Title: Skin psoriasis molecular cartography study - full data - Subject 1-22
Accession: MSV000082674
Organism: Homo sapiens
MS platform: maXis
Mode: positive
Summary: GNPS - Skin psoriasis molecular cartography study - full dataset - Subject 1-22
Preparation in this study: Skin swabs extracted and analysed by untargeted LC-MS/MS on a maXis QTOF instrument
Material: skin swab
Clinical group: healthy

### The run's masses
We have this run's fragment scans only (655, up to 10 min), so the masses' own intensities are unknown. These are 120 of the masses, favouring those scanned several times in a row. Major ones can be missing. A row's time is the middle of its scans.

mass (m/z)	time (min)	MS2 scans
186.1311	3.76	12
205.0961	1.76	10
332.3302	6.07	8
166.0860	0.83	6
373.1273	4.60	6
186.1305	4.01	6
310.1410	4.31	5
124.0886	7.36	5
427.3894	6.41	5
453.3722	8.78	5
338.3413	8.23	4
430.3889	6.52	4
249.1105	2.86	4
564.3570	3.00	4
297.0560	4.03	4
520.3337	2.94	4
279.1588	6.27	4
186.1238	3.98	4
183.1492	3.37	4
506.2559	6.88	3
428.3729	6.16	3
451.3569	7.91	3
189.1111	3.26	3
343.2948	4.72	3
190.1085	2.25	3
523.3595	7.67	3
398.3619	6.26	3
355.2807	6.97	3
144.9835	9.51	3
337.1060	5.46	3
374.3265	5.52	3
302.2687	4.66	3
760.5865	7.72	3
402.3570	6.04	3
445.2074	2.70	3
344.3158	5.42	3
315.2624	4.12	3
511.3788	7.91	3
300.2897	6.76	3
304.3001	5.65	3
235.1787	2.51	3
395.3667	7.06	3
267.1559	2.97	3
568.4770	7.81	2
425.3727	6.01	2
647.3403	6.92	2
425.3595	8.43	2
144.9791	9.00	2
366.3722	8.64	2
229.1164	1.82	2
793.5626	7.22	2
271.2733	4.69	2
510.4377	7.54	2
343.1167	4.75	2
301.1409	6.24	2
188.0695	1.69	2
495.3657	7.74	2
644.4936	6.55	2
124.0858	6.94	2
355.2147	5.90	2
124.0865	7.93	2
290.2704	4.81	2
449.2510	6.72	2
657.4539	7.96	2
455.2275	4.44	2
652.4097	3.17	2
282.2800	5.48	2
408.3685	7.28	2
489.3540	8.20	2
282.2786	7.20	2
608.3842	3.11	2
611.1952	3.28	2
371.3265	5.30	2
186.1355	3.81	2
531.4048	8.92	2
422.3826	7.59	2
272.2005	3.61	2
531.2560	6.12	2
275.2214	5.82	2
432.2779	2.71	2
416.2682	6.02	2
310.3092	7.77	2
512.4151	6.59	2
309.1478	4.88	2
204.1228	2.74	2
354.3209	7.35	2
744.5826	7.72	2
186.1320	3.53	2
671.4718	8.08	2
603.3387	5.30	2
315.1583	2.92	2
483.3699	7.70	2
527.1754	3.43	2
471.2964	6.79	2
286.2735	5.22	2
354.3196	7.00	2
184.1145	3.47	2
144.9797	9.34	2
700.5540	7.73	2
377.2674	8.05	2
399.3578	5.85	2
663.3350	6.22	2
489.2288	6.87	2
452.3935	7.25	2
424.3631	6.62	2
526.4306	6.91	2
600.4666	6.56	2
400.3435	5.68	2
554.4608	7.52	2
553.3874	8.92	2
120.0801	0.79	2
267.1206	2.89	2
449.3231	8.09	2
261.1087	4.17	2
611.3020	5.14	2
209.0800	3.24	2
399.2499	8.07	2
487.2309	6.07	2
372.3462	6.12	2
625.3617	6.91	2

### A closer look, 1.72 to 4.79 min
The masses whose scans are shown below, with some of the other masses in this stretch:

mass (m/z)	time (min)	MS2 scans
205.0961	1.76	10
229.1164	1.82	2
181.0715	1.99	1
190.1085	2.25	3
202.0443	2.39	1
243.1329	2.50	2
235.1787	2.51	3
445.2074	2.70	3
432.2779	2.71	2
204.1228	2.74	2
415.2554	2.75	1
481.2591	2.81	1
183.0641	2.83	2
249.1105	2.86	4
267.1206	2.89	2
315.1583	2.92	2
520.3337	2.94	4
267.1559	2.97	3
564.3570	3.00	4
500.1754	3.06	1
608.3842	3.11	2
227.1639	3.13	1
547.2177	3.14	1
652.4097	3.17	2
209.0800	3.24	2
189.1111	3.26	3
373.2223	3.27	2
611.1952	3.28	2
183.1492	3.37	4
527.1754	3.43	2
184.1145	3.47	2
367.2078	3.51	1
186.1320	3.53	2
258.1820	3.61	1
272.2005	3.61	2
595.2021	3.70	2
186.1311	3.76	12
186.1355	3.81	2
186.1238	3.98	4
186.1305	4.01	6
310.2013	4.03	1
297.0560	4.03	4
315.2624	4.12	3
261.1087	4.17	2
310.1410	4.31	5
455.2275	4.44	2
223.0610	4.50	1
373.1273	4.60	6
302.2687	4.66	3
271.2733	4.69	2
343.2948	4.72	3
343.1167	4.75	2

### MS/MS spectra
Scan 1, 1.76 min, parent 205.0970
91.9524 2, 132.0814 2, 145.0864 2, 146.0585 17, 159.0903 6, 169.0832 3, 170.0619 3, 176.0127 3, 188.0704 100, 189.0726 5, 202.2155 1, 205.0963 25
Tryptophan, C11H12N2O2, [M+H]+, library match (level 2). SMILES NC(Cc1c[nH]c2ccccc12)C(=O)O Alternative with the same formula: O=C(O)CNCc1c[nH]c2ccccc12. Belongs to Organoheterocyclic compounds > Indoles and derivatives.
Annotated peaks:
205.0963 precursor
188.0704 C11H10NO2+
159.0903 C10H11N2+
132.0814 C9H10N+

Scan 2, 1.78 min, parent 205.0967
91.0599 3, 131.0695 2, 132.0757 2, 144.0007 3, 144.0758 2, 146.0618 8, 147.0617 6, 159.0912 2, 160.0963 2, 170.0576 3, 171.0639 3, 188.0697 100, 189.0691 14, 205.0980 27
Neutral formula C11H12N2O2 ([M+H]+); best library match Tryptophan, SMILES c1ccc2[nH]cc(CC(N)C(=O)O)c2c1. Ambiguous: O=C(O)CNCc1c[nH]c2ccccc12 fits too. (Organoheterocyclic compounds > Indoles and derivatives).
Annotated peaks:
205.0980 precursor
188.0697 C11H10NO2+
159.0912 C10H11N2+

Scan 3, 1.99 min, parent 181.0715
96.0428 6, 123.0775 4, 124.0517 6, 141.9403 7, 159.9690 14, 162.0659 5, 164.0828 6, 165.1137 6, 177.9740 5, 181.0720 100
Best ion formula, uncertain: C7H9N4O2+.

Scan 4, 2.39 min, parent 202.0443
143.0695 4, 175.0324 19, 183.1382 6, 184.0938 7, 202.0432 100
Tentatively Thiabendazole, c1ccc2[nH]c(-c3cscn3)nc2c1 (C10H7N3S, [M+H]+). Estimated probability 0.67.
Possible structures for C10H7N3S [M+H]+ (probability):
Thiabendazole, c1ccc2[nH]c(-c3cscn3)nc2c1, p=67%
something else, p=33%
Annotated peaks:
202.0432 precursor
175.0324 C9H7N2S+

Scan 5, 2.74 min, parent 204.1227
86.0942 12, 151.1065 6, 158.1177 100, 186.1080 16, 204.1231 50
Ion formula C9H18NO4+; adduct and structure open. Estimated probability 1.00. Likely class: Carboxylic acids and derivatives.
Annotated peaks:
204.1231 precursor
158.1177 C8H16NO2+

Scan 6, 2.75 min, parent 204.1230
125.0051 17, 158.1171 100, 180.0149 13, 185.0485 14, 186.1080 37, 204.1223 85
Ion formula C9H18NO4+; adduct and structure open. Estimated probability 0.99. Likely class: Carboxylic acids and derivatives.
Annotated peaks:
204.1223 precursor
158.1171 C8H16NO2+

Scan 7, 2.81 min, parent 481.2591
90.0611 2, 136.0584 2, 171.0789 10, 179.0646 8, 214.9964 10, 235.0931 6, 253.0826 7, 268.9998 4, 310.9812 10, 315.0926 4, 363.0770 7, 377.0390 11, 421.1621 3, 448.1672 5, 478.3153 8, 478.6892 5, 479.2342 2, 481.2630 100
Best ion formula, uncertain: C20H42NaO11+. Another ion of the same compound would help confirm this.

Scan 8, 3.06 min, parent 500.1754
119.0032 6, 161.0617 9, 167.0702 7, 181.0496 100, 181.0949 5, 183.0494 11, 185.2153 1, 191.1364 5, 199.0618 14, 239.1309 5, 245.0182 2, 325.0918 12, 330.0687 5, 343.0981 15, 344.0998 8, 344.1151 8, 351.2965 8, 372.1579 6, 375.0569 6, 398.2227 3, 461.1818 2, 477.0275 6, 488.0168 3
Likely formula C22H26O12 ([M+NH4]+, ion C22H30NO12+). Estimated probability 0.93. Likely class: Tannins.
Possible structures for C22H26O12 [M+NH4]+ (probability):
4-Hydroxy-2-methoxyphenol 1-O-(6-O-syringoyl)glucoside, COc1cc(O)ccc1OC1OC(COC(=O)c2cc(OC)c(O)c(OC)c2)C(O)C(O)C1O, p=23%
COc1cc(OC2OC(COC(=O)c3cc(OC)c(O)c(OC)c3)C(O)C(O)C2O)ccc1O, p=12%
something else, p=65%
Annotated peaks:
375.0569 C14H15O12+
344.0998 C14H18NO9+
330.0687 C9H16NO12+
325.0918 C15H17O8+
199.0618 C12H9NO2+•
183.0494 C5H11O7+
181.0496 C9H9O4+
167.0702 C9H11O3+

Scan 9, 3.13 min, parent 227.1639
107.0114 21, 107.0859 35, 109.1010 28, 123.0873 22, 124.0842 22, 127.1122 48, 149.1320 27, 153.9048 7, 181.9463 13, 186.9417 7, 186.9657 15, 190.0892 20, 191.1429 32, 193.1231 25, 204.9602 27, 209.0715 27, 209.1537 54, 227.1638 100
Ion formula C13H23O3+; adduct and structure open. Estimated probability 0.95.
Possible structures for C13H22O3 [M+H]+ (probability):
CC12CCC(O1)C(C)(C)C2CCCC(=O)O, p=5%
3-(1-Hydroxyoctyl)-5-methyl-2(5H)-furanone, CCCCCCCC(O)C1=CC(C)OC1=O, p=4%
CC12CCC(C)(C(CC(=O)O)C1O)C2(C)C, p=3%
something else, p=88%
Annotated peaks:
227.1638 precursor
209.1537 C13H21O2+
193.1231 C12H17O2+
191.1429 C13H19O+
149.1320 C11H17+
127.1122 C8H15O+
109.1010 C8H13+
107.0859 C8H11+

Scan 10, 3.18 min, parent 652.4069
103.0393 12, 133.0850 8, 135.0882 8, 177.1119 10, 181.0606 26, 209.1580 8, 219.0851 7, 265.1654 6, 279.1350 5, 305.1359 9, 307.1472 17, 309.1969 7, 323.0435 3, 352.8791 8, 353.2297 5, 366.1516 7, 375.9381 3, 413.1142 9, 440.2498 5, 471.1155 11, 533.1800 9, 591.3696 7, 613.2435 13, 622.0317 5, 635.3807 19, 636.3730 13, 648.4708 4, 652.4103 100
Best ion formula, uncertain: C28H62NO15+. This scan alone may not settle the call.

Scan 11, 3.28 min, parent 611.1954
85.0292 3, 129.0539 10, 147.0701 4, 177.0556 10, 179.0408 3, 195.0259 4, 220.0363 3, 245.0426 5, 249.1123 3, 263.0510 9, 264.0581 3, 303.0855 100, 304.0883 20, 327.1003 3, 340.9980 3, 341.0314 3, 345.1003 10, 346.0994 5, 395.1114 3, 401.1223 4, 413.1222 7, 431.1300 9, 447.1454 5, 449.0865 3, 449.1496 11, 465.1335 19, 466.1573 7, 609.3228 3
Tentative: Hesperidin (C28H34O15, [M+H]+), COc1ccc(C2CC(=O)c3c(O)cc(OC4OC(COC5OC(C)C(O)C(O)C5O)C(O)C(O)C4O)cc3O2)cc1O, or a close isomer. Alternative with the same formula: Neohesperidin (COc1ccc(C2CC(=O)c3c(O)cc(OC4OC(CO)C(O)C(O)C4OC4OC(C)C(O)C(O)C4O)cc3O2)cc1O). Compound class: Phenylpropanoids and polyketides / Flavonoids.
Annotated peaks:
431.1300 C22H23O9+
413.1222 C22H21O8+
345.1003 C11H21O12+
303.0855 C16H15O6+
245.0426 C13H9O5+
177.0556 C10H9O3+
129.0539 C6H9O3+
85.0292 C4H5O2+

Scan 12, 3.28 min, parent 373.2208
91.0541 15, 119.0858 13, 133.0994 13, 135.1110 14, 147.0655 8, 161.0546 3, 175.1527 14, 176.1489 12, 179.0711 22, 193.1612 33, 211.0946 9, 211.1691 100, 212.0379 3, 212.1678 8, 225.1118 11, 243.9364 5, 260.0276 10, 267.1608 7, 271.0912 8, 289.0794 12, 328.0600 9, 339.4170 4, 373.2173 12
Likely formula C19H32O7 ([M+H]+, ion C19H33O7+). Estimated probability 0.92.
Annotated peaks:
373.2173 precursor
267.1608 C15H23O4+
225.1118 C12H17O4+
211.1691 C13H23O2+
211.0946 C11H15O4+
179.0711 C10H11O3+
147.0655 C6H11O4+
119.0858 C9H11+
91.0541 C7H7+

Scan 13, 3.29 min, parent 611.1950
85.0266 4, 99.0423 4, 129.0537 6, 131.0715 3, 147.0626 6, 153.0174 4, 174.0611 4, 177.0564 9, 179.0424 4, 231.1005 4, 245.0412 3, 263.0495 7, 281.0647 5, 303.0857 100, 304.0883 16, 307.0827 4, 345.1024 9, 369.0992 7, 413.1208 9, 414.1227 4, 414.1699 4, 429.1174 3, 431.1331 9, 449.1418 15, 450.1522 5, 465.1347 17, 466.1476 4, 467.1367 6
[M+H]+ of C28H34O15. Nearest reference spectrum Hesperidin, COc1ccc(C2CC(=O)c3c(O)cc(OC4OC(COC5OC(C)C(O)C(O)C5O)C(O)C(O)C4O)cc3O2)cc1O; the fit is partial, so an isomer is as likely. Alternative with the same formula: Neohesperidin (COc1ccc(C2CC(=O)c3c(O)cc(OC4OC(CO)C(O)C(O)C4OC4OC(C)C(O)C(O)C4O)cc3O2)cc1O). Belongs to Phenylpropanoids and polyketides / Flavonoids.
Annotated peaks:
449.1418 C22H25O10+
431.1331 C22H23O9+
413.1208 C22H21O8+
369.0992 C20H17O7+
345.1024 C11H21O12+
303.0857 C16H15O6+
153.0174 C7H5O4+
129.0537 C6H9O3+

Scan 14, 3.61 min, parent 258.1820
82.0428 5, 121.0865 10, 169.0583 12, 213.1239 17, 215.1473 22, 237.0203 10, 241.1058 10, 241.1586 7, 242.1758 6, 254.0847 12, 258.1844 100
Precursor loses C2H7N to 213.1239. By mass alone: 121.0865 C5H13O3+.

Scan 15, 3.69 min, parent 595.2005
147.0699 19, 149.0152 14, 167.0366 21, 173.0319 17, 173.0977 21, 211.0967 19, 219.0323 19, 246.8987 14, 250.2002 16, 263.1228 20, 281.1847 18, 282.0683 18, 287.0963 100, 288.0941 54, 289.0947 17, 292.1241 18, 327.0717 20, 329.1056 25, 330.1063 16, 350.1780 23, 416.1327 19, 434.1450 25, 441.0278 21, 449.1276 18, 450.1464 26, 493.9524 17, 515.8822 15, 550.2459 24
Best ion formula, uncertain: C28H35O14+.

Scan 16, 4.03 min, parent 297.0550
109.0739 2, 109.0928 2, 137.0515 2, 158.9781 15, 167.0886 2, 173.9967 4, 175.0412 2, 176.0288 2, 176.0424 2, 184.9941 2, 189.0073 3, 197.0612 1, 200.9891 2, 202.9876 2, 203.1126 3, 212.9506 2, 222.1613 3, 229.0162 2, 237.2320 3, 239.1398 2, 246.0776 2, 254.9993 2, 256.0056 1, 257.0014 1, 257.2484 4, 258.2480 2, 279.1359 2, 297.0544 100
Ion formula C14H15Cl2N2O+; adduct and structure open. This scan alone may not settle the call.

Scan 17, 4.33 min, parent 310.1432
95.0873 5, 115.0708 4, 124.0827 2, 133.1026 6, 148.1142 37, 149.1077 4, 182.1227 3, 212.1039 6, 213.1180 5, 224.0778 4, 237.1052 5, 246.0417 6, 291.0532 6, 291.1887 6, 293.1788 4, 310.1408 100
Ion formula C17H21NNaO3+; adduct and structure open. This scan alone may not settle the call.

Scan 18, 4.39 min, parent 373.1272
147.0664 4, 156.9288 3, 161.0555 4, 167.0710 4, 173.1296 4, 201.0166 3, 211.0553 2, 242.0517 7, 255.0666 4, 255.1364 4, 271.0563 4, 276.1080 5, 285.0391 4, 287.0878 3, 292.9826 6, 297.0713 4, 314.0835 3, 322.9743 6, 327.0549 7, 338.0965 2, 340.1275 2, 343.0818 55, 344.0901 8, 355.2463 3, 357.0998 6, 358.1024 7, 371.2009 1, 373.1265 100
Likely formula C20H20O7 ([M+H]+, ion C20H21O7+). Estimated probability 0.91. Likely class: Flavonoids.
Possible structures for C20H20O7 [M+H]+ (probability):
Sinensetin, COc1ccc(-c2cc(=O)c3c(OC)c(OC)c(OC)cc3o2)cc1OC, p=7%
Tangeritin, COc1ccc(-c2cc(=O)c3c(OC)c(OC)c(OC)c(OC)c3o2)cc1, p=3%
something else, p=90%
Annotated peaks:
373.1265 precursor
358.1024 C19H18O7+•
344.0901 C18H16O7+•
343.0818 C18H15O7+
285.0391 C15H9O6+
255.1364 C17H19O2+
255.0666 C15H11O4+
167.0710 C9H11O3+

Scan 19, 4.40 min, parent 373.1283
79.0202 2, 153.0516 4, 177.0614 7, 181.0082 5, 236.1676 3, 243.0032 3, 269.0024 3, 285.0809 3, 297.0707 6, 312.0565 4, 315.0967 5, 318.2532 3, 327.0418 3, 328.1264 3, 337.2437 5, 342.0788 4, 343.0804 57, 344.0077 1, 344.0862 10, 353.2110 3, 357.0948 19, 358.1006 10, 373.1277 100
Likely formula C20H20O7 ([M+H]+, ion C20H21O7+). Estimated probability 0.92.
Possible structures for C20H20O7 [M+H]+ (probability):
Sinensetin, COc1ccc(-c2cc(=O)c3c(OC)c(OC)c(OC)cc3o2)cc1OC, p=9%
Auranetin, COc1ccc(-c2oc3c(OC)c(OC)c(OC)cc3c(=O)c2OC)cc1, p=6%
Tangeritin, COc1ccc(-c2cc(=O)c3c(OC)c(OC)c(OC)c(OC)c3o2)cc1, p=4%
something else, p=81%
Annotated peaks:
373.1277 precursor
357.0948 C19H17O7+
343.0804 C18H15O7+

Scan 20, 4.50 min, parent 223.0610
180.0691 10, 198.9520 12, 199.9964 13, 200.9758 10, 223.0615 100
Best ion formula, uncertain: C11H11O5+. This scan alone may not settle the call.

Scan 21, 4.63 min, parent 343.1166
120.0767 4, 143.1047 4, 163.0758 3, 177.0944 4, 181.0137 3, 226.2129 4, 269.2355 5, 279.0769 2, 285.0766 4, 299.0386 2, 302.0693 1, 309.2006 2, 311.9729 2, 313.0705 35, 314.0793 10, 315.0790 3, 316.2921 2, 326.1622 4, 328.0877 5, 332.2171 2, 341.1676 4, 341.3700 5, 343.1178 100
Likely formula C19H18O6 ([M+H]+, ion C19H19O6+). Estimated probability 0.90.
Possible structures for C19H18O6 [M+H]+ (probability):
6-Demethoxytangeretin, COc1ccc(-c2cc(=O)c3c(OC)cc(OC)c(OC)c3o2)cc1, p=25%
something else, p=75%
Annotated peaks:
343.1178 precursor
314.0793 C17H14O6+•
313.0705 C17H13O6+
285.0766 C16H13O5+
181.0137 C8H5O5+
163.0758 C10H11O2+

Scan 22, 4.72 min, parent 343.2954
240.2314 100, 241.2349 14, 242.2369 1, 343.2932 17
Ion formula C19H39N2O3+; adduct and structure open. Estimated probability 1.00. Likely class: Carboxylic acids and derivatives.
Annotated peaks:
343.2932 precursor
240.2314 C15H30NO+

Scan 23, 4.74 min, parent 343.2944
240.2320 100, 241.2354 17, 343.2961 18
Ion formula C19H39N2O3+; adduct and structure open. Estimated probability 0.99. Likely class: Carboxylic acids and derivatives.
Annotated peaks:
343.2961 precursor
240.2320 C15H30NO+

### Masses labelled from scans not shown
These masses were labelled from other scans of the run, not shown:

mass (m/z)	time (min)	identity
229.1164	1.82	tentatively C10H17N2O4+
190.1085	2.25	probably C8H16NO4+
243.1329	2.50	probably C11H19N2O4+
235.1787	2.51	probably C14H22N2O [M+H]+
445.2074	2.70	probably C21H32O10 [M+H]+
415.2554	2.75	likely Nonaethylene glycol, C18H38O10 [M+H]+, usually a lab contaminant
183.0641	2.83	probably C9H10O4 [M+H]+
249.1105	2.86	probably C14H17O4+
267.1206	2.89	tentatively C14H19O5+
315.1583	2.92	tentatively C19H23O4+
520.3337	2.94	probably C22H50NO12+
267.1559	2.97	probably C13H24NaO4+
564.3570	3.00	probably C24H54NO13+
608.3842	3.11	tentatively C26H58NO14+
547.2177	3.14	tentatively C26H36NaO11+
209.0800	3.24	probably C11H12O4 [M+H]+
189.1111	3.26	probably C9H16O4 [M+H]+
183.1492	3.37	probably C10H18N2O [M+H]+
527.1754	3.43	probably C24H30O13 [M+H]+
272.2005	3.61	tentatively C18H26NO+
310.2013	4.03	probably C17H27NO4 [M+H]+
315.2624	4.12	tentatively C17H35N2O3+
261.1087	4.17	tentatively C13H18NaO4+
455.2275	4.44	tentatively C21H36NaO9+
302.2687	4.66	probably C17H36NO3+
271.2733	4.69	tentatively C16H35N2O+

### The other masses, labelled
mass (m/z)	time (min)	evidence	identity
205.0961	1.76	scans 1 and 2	putatively Tryptophan or an isomer, C11H12N2O2 [M+H]+
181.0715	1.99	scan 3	tentatively C7H9N4O2+
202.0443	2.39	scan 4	tentatively Thiabendazole, C10H7N3S [M+H]+
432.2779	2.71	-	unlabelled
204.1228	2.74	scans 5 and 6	C9H18NO4+
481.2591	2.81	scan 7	tentatively C20H42NaO11+
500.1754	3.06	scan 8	probably C22H26O12 [M+NH4]+
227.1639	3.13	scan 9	C13H23O3+
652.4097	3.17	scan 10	tentatively C28H62NO15+
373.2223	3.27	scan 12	probably C19H32O7 [M+H]+
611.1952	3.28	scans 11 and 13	tentatively Hesperidin or an isomer, C28H34O15 [M+H]+
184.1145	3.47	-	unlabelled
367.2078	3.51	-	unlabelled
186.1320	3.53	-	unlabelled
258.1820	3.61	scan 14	unlabelled
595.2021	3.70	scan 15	tentatively C28H35O14+
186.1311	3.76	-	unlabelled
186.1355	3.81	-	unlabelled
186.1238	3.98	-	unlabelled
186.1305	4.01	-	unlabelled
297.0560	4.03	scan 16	probably C14H15Cl2N2O+
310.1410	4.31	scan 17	probably C17H21NNaO3+
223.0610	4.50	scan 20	tentatively C11H11O5+
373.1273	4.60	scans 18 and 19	probably C20H20O7 [M+H]+
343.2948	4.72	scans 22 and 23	C19H39N2O3+
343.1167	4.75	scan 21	probably C19H18O6 [M+H]+